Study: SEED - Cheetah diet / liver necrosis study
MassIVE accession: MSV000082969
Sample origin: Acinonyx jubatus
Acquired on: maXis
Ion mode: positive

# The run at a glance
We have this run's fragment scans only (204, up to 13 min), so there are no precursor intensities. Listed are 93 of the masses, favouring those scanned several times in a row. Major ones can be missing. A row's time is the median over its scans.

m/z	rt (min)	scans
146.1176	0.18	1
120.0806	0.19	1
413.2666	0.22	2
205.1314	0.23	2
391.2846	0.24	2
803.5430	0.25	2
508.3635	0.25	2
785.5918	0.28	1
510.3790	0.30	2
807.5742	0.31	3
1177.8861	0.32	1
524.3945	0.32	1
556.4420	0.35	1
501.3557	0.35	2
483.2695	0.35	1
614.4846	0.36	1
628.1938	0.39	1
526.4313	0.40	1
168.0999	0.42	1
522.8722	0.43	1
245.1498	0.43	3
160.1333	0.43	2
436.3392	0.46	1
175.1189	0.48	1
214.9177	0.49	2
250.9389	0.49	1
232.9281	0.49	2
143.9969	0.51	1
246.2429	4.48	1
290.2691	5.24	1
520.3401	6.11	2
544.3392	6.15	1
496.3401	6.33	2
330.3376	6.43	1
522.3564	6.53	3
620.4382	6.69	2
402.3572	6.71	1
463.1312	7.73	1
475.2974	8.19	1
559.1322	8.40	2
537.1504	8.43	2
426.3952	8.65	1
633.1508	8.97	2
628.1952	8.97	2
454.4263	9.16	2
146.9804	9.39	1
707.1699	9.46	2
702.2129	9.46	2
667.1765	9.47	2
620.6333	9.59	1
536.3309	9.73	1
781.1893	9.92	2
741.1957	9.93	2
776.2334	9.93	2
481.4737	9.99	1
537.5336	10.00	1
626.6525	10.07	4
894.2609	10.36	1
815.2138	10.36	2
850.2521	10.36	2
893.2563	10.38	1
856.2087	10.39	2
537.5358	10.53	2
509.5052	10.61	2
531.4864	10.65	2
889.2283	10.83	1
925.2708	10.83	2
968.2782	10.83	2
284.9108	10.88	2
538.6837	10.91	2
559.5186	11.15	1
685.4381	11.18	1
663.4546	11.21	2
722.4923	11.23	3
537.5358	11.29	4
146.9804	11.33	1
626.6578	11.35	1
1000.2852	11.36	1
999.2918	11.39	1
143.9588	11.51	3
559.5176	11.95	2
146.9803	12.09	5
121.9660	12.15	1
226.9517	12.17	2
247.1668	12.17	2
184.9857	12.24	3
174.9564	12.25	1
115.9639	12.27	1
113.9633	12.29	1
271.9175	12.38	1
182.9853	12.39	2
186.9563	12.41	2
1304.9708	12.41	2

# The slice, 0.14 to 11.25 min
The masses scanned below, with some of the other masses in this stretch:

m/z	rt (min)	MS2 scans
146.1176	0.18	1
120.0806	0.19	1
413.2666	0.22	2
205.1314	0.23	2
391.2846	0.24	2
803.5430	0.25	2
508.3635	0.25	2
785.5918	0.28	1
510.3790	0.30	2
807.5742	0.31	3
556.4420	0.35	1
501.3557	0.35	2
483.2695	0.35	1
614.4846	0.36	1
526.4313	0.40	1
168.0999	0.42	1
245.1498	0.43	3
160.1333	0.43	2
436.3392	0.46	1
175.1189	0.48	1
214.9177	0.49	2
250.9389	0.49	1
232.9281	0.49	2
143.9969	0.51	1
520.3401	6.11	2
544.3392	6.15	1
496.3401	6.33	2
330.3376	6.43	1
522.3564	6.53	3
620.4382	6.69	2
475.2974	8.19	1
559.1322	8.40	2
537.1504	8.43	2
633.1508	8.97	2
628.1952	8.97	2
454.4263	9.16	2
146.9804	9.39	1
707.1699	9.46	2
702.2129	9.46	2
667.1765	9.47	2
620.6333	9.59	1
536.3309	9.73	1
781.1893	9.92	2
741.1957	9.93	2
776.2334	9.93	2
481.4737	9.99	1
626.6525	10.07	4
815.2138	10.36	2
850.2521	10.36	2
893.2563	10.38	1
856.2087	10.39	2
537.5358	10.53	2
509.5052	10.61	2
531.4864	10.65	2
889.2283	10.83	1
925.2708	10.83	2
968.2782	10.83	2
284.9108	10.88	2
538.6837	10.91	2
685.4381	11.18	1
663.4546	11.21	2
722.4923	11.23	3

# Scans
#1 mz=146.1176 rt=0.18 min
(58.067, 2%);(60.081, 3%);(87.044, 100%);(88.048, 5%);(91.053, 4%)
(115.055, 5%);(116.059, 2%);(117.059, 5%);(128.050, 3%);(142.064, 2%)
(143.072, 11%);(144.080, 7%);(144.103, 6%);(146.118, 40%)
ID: Composition C7H16NO2+; not identified further. A better scan would help confirm this.
Annotated peaks: m/z 87.044 C4H7O2+ loss of C3H9N; m/z 146.118 precursor

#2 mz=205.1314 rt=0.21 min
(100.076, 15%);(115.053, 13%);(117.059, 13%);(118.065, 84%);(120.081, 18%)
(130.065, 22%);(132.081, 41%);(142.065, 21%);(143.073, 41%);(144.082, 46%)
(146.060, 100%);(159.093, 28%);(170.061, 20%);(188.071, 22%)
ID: Composition C10H18N2NaO+; not identified further. This ion alone may not settle the call. Some main peaks are unassigned, so the spectrum may be mixed.

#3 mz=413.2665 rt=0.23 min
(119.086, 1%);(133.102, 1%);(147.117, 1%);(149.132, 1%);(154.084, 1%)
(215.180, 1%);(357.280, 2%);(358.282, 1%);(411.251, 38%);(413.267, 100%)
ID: Composition C24H38NaO4+; not identified further. This ion alone may not settle the call.

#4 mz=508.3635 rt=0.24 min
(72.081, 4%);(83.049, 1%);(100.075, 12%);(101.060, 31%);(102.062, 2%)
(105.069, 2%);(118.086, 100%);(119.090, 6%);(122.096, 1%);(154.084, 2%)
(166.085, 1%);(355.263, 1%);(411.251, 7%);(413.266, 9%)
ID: Best ion formula, uncertain: C29H50NO6+. Likely class: Steroids and steroid derivatives.
Annotated peaks: m/z 72.081 C4H10N+; m/z 100.075 C5H10NO+; m/z 101.060 C5H9O2+; m/z 118.086 C5H12NO2+

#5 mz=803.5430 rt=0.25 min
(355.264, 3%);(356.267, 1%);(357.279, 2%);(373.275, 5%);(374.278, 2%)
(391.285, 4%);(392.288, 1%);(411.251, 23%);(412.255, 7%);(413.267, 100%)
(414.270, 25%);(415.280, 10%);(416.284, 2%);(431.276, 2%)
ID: Composition C48H76NaO8+; not identified further. Likely class: Steroids and steroid derivatives.
Annotated peaks: m/z 373.275 C24H37O3+; m/z 415.280 C24H40NaO4+

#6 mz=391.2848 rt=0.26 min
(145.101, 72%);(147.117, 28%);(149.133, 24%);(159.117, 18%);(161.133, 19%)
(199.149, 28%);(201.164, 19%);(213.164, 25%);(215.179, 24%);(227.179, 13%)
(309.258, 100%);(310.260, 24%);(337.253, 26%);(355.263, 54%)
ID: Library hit: 12-Ketolithocholic acid; C24H38O4; [M+H]+; CC(CCC(=O)O)C1CCC2C3CCC4CC(O)CCC4(C)C3CC(=O)C12C. Compound class: Lipids and lipid-like molecules > Steroids and steroid derivatives.
Annotated peaks: m/z 145.101 C11H13+; m/z 147.117 C11H15+; m/z 149.133 C11H17+; m/z 159.117 C12H15+; m/z 161.133 C12H17+; m/z 199.149 C15H19+; m/z 201.164 C15H21+; m/z 213.164 C16H21+; m/z 215.179 C16H23+; m/z 227.179 C17H23+; m/z 309.258 C23H33+; m/z 337.253 C24H33O+ loss of 3 H2O; m/z 355.263 C24H35O2+ loss of 2 H2O

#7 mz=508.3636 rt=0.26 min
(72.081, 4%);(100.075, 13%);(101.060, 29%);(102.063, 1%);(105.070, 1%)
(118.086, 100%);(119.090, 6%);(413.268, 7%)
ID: Best ion formula, uncertain: C29H50NO6+. Likely class: Steroids and steroid derivatives.
Annotated peaks: m/z 72.081 C4H10N+; m/z 100.075 C5H10NO+; m/z 101.060 C5H9O2+; m/z 118.086 C5H12NO2+; m/z 413.268 C26H37O4+

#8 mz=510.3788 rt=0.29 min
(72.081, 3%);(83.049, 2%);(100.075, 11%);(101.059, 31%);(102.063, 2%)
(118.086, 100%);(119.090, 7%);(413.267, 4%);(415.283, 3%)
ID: Formula candidates: C29H52NO6+ 0.88. If C29H52NO6+: assigned product ions: 118.086 C5H12NO2+, 101.059 C5H9O2+, 100.075 C5H10NO+.

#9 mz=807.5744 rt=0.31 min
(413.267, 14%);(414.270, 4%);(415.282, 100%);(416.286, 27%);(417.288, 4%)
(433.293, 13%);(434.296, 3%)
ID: Composition C48H80NaO8+; not identified further. Likely class: Steroids and steroid derivatives.
Annotated peaks: m/z 413.267 C24H38NaO4+; m/z 415.282 C24H40NaO4+; m/z 433.293 C24H42NaO5+

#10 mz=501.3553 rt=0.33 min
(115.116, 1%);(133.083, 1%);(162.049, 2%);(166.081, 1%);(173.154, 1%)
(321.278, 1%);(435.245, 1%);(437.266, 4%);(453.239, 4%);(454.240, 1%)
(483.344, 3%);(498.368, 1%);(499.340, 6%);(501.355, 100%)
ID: Precursor loses H2O to 483.344. Fragments with one fitting formula: 173.154 C10H21O2+.

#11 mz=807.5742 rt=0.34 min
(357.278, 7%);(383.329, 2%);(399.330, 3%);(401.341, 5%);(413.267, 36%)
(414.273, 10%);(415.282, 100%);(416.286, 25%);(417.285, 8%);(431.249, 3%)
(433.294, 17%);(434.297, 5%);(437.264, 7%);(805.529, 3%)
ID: Composition C48H80NaO8+; not identified further. Likely class: Steroids and steroid derivatives.
Annotated peaks: m/z 415.282 C24H40NaO4+; m/z 437.264 C26H38NaO4+

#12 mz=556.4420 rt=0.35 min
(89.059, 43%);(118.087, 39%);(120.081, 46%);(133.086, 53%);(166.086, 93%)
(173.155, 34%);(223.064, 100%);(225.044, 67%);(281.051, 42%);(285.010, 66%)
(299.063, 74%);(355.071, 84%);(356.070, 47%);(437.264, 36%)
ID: Fragments with one fitting formula: 120.081 C8H10N+, 118.087 C5H12NO2+, 89.059 C4H9O2+. Possible markers: 120.081 (phenylalanine immonium), 89.059 (polyethylene glycol unit).

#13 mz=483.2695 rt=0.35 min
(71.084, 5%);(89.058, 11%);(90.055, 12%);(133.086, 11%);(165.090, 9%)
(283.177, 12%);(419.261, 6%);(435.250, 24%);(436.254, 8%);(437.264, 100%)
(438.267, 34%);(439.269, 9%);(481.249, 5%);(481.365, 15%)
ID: Precursor loses CH2O2 to 437.264. Fragments with one fitting formula: 90.055 C3H8NO2+.

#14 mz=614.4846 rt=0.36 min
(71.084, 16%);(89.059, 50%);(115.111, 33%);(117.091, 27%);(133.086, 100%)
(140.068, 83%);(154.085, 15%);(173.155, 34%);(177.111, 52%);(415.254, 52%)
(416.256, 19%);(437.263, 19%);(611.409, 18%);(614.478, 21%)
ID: Tentatively CCCCCCCCCCCCCOCCOCCOCCOCCOCCOCCOCCOCCOCCO or a related isomer (C31H64O10, [M+NH4]+).

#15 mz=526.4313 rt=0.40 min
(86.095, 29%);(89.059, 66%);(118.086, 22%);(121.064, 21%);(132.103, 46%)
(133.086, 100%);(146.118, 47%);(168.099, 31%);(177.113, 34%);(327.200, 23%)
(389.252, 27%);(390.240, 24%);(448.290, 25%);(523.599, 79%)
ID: Best ion formula, uncertain: C27H60NO8+.

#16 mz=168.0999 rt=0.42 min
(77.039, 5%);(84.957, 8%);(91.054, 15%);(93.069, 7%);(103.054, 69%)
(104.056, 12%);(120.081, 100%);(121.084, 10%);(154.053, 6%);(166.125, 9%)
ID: Fragments with one fitting formula: 120.081 C8H10N+, 93.069 C7H9+, 91.054 C7H7+. Possible markers: 120.081 (phenylalanine immonium), 91.054 (benzyl or tropylium).

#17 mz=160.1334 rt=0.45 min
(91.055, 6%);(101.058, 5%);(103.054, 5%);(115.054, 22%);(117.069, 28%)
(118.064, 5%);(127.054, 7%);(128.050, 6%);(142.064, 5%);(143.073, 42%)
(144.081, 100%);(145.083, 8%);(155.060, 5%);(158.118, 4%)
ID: Composition C8H18NO2+; not identified further. A better scan would help confirm this. Some main peaks are unassigned, so the spectrum may be mixed.

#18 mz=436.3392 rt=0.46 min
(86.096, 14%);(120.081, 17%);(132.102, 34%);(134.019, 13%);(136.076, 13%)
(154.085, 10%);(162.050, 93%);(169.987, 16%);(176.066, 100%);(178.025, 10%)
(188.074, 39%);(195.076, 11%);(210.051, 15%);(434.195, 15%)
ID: Fragments with one fitting formula: 132.102 C6H14NO2+, 120.081 C8H10N+, 86.096 C5H12N+. Possible markers: 120.081 (phenylalanine immonium).

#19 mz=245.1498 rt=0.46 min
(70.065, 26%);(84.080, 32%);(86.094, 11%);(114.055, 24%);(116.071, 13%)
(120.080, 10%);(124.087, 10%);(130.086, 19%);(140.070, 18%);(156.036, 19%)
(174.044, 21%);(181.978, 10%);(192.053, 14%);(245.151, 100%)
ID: Best ion formula, uncertain: C11H21N2O4+.

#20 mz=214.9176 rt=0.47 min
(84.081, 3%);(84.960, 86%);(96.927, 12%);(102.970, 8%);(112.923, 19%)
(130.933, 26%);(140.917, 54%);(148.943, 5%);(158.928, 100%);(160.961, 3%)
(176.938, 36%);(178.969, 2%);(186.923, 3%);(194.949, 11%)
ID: Reads as inorganic or metal-containing ion.

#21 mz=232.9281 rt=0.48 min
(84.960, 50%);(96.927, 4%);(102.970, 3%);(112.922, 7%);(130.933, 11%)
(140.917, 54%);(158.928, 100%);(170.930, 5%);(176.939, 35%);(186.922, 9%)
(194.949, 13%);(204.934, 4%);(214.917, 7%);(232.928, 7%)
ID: Reads as inorganic or metal-containing ion.

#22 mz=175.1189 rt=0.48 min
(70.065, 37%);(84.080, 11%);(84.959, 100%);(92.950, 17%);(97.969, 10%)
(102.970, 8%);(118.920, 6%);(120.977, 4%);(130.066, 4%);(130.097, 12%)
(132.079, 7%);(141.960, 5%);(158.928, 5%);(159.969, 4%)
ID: Best ion formula, uncertain: C6H15N4O2+. Some main peaks are unassigned, so the spectrum may be mixed.

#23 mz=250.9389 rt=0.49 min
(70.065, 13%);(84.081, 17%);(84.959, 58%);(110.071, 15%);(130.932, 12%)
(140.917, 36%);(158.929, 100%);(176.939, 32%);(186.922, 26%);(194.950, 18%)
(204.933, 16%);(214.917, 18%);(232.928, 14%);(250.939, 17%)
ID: Reads as inorganic or metal-containing ion.

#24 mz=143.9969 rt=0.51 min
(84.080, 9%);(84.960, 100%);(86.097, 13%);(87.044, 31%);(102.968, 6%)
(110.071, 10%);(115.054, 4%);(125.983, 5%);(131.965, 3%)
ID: No annotation.

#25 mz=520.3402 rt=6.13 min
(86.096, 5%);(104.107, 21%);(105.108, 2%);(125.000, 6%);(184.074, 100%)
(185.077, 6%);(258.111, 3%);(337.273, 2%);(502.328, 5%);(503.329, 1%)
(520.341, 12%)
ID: [M+H]+ of LPC 18:2, C26H50NO7P (rule-based lipid annotation).
Annotated peaks: m/z 86.096 C5H12N+; m/z 104.107 C5H14NO+; m/z 125.000 C2H6O4P+; m/z 184.074 C5H15NO4P+; m/z 502.328 C26H49NO6P+ loss of H2O; m/z 520.341 precursor

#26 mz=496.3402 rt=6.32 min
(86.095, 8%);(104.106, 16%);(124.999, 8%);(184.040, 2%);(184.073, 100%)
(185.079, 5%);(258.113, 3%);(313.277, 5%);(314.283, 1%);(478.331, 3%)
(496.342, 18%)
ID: Fragments are those of a lysophosphatidylcholine. Mass fits LPC 16:0, C24H50NO7P, as [M+H]+.
Annotated peaks: m/z 104.106 C5H14NO+; m/z 124.999 C2H6O4P+; m/z 184.073 C5H15NO4P+; m/z 496.342 precursor

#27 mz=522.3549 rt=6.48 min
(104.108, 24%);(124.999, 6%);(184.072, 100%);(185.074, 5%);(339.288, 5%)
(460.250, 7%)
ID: [M+H]+ of LPC 18:1, C26H52NO7P (rule-based lipid annotation).
Annotated peaks: m/z 104.108 C5H14NO+; m/z 124.999 C2H6O4P+

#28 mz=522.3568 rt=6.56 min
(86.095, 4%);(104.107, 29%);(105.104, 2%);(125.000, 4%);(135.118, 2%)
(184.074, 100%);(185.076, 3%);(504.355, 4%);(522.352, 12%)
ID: Lipid: LPC 18:1 (C26H52NO7P, [M+H]+).
Annotated peaks: m/z 104.107 C5H14NO+; m/z 125.000 C2H6O4P+; m/z 184.074 C5H15NO4P+; m/z 522.352 precursor

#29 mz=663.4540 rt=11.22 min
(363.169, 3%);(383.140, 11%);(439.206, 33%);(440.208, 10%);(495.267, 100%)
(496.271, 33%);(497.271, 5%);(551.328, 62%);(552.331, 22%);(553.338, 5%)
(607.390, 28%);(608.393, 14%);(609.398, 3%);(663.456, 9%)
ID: Level 2: Tris(2,4-di-tert-butylphenyl)phosphate | C42H63O4P | [M+H]+ | c1(OP(=O)(Oc2ccc(C(C)(C)C)cc2C(C)(C)C)Oc2ccc(C(C)(C)C)cc2C(C)(C)C)ccc(C(C)(C)C)cc1C(C)(C)C. Compound class: Organic acids and derivatives / Organic phosphoric acids and derivatives.
Annotated peaks: m/z 383.140 C22H24O4P+; m/z 439.206 C26H32O4P+; m/z 495.267 C30H40O4P+; m/z 551.328 C34H48O4P+; m/z 607.390 C38H56O4P+ loss of C4H8; m/z 663.456 precursor

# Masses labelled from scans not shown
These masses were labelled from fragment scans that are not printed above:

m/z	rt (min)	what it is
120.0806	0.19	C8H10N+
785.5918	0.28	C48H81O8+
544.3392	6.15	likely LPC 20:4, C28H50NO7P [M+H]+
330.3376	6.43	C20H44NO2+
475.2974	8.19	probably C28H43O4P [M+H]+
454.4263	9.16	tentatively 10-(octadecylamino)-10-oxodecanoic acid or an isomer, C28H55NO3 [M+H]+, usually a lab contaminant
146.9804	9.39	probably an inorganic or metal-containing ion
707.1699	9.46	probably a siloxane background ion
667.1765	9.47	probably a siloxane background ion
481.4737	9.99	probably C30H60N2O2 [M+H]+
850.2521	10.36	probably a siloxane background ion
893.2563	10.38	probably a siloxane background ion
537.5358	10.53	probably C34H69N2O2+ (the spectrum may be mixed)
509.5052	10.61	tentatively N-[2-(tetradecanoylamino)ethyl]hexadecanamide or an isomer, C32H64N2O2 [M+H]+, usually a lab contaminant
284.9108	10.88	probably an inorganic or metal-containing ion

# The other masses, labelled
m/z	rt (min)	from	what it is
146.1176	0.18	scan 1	probably C7H16NO2+
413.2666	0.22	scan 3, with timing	probably [M+Na]+ of the molecule that gives 391.2846 (putatively 12-Ketolithocholic acid)
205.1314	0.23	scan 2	probably C10H18N2NaO+ (the spectrum may be mixed)
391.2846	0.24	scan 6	putatively 12-Ketolithocholic acid, C24H38O4 [M+H]+
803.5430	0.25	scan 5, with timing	probably [2M+Na]+ of the molecule that gives 391.2846 (putatively 12-Ketolithocholic acid)
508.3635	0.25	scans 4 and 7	tentatively C29H50NO6+
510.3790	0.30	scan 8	unknown
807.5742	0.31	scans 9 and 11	C48H80NaO8+
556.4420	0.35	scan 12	unknown
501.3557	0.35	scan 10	unknown
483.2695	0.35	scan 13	unknown
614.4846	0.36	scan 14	tentatively CCCCCCCCCCCCCOCCOCCOCCOCCOCCOCCOCCOCCOCCO or an isomer, C31H64O10 [M+NH4]+, usually a lab contaminant
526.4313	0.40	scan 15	tentatively C27H60NO8+
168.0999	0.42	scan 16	unknown
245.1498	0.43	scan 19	tentatively C11H21N2O4+
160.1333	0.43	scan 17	probably C8H18NO2+ (the spectrum may be mixed)
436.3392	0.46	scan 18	unknown
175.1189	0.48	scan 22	tentatively C6H15N4O2+ (the spectrum may be mixed)
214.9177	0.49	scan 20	probably an inorganic or metal-containing ion
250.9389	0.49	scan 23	probably an inorganic or metal-containing ion
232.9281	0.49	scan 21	probably an inorganic or metal-containing ion
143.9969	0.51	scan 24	unknown
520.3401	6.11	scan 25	LPC 18:2, C26H50NO7P [M+H]+
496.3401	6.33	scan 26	LPC 16:0, C24H50NO7P [M+H]+
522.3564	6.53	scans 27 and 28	LPC 18:1, C26H52NO7P [M+H]+
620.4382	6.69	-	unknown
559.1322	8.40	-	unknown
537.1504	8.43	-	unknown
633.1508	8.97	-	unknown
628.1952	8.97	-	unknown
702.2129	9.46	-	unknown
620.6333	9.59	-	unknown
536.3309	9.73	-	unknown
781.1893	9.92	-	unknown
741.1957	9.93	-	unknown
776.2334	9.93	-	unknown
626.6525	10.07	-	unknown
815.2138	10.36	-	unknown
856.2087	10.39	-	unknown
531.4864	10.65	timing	probably [M+Na]+ of the molecule that gives 509.5052 (C32H64N2O2), usually a lab contaminant
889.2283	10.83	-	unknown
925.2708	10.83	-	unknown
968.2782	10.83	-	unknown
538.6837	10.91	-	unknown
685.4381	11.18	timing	probably [M+Na]+ of the molecule that gives 663.4546 (putatively Tris(2,4-di-tert-butylphenyl)phosphate), usually a lab contaminant
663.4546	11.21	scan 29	putatively Tris(2,4-di-tert-butylphenyl)phosphate, C42H63O4P [M+H]+, usually a lab contaminant
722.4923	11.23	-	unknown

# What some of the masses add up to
- At 0.24 min, 3 masses probably come from one molecule, putatively 12-Ketolithocholic acid (C24H38O4): 391.2846 [M+H]+, 413.2666 [M+Na]+ and 803.5430 [2M+Na]+.
- At 10.61 min, 2 masses probably come from one molecule, tentatively N-[2-(tetradecanoylamino)ethyl]hexadecanamide or an isomer (C32H64N2O2), usually a lab contaminant: 509.5052 [M+H]+ and 531.4864 [M+Na]+.
- At 11.21 min, 2 masses probably come from one molecule, putatively Tris(2,4-di-tert-butylphenyl)phosphate (C42H63O4P), usually a lab contaminant: 663.4546 [M+H]+ and 685.4381 [M+Na]+.